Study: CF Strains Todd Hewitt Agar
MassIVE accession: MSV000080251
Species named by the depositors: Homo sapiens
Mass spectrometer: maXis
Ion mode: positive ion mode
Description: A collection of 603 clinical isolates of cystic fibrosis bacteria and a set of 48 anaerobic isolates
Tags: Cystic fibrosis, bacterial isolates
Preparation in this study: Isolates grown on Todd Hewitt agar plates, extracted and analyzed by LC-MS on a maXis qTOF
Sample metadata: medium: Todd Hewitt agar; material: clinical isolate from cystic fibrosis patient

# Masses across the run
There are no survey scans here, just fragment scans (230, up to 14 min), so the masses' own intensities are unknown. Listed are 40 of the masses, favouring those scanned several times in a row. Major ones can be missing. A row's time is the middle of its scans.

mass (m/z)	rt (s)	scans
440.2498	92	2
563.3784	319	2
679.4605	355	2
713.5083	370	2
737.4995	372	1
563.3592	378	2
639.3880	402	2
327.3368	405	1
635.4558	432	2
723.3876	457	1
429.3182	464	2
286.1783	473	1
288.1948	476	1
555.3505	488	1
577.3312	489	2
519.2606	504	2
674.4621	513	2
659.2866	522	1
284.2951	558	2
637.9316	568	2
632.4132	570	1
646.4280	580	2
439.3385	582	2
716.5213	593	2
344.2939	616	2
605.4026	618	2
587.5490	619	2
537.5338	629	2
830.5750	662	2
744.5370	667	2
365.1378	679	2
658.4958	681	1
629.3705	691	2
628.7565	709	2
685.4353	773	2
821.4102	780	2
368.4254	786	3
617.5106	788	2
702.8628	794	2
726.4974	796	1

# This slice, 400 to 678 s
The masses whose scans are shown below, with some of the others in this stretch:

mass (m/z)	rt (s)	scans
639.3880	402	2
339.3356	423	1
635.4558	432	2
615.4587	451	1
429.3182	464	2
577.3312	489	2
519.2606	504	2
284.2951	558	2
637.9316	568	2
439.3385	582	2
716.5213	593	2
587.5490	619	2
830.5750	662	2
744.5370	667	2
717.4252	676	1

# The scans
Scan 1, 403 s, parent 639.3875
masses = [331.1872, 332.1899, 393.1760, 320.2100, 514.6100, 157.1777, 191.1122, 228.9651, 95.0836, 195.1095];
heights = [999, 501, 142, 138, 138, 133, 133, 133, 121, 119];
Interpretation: Tentative composition C36H56NaO8+. A better scan would help confirm this. Some main peaks are unassigned, so the spectrum may be mixed.

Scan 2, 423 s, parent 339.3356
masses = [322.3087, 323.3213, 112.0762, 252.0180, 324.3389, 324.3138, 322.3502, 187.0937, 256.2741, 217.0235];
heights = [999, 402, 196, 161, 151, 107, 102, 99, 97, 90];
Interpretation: Tentatively the lipid FA 18:1 amide of 1,3-diaminopropane (C21H42N2O, [M+H]+).
Assigned peaks: m/z 112.0762 C6H10NO+ | m/z 322.3087 C21H40NO+ (loss of NH3)

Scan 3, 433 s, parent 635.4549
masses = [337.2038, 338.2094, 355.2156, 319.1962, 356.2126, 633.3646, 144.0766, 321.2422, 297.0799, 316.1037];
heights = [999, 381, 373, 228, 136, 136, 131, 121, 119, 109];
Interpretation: No formula scored well. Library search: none.

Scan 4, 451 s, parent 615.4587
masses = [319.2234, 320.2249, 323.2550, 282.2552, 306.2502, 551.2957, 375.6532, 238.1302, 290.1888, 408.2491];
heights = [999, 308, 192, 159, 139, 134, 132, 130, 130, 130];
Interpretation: Tentative composition C36H64NaO6+. The call may need more than this one scan.

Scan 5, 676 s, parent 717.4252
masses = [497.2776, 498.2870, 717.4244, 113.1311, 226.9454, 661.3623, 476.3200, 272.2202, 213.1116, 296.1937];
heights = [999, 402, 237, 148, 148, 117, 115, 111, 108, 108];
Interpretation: Mass differences fit C4H8 to 661.3623. By mass alone: 113.1311 C8H17+. No formula scored well. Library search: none.

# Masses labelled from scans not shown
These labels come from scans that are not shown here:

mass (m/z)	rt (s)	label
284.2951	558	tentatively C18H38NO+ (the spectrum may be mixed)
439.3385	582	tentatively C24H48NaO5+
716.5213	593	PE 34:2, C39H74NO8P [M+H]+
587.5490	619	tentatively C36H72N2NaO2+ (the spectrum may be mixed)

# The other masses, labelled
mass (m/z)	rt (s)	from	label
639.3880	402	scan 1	tentatively C36H56NaO8+ (the spectrum may be mixed)
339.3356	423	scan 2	tentatively FA 18:1 amide of 1,3-diaminopropane, C21H42N2O [M+H]+
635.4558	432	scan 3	unassigned
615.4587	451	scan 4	tentatively C36H64NaO6+
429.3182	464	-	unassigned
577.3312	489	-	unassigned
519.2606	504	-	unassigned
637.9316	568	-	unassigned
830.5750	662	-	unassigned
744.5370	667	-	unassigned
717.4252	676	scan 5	unassigned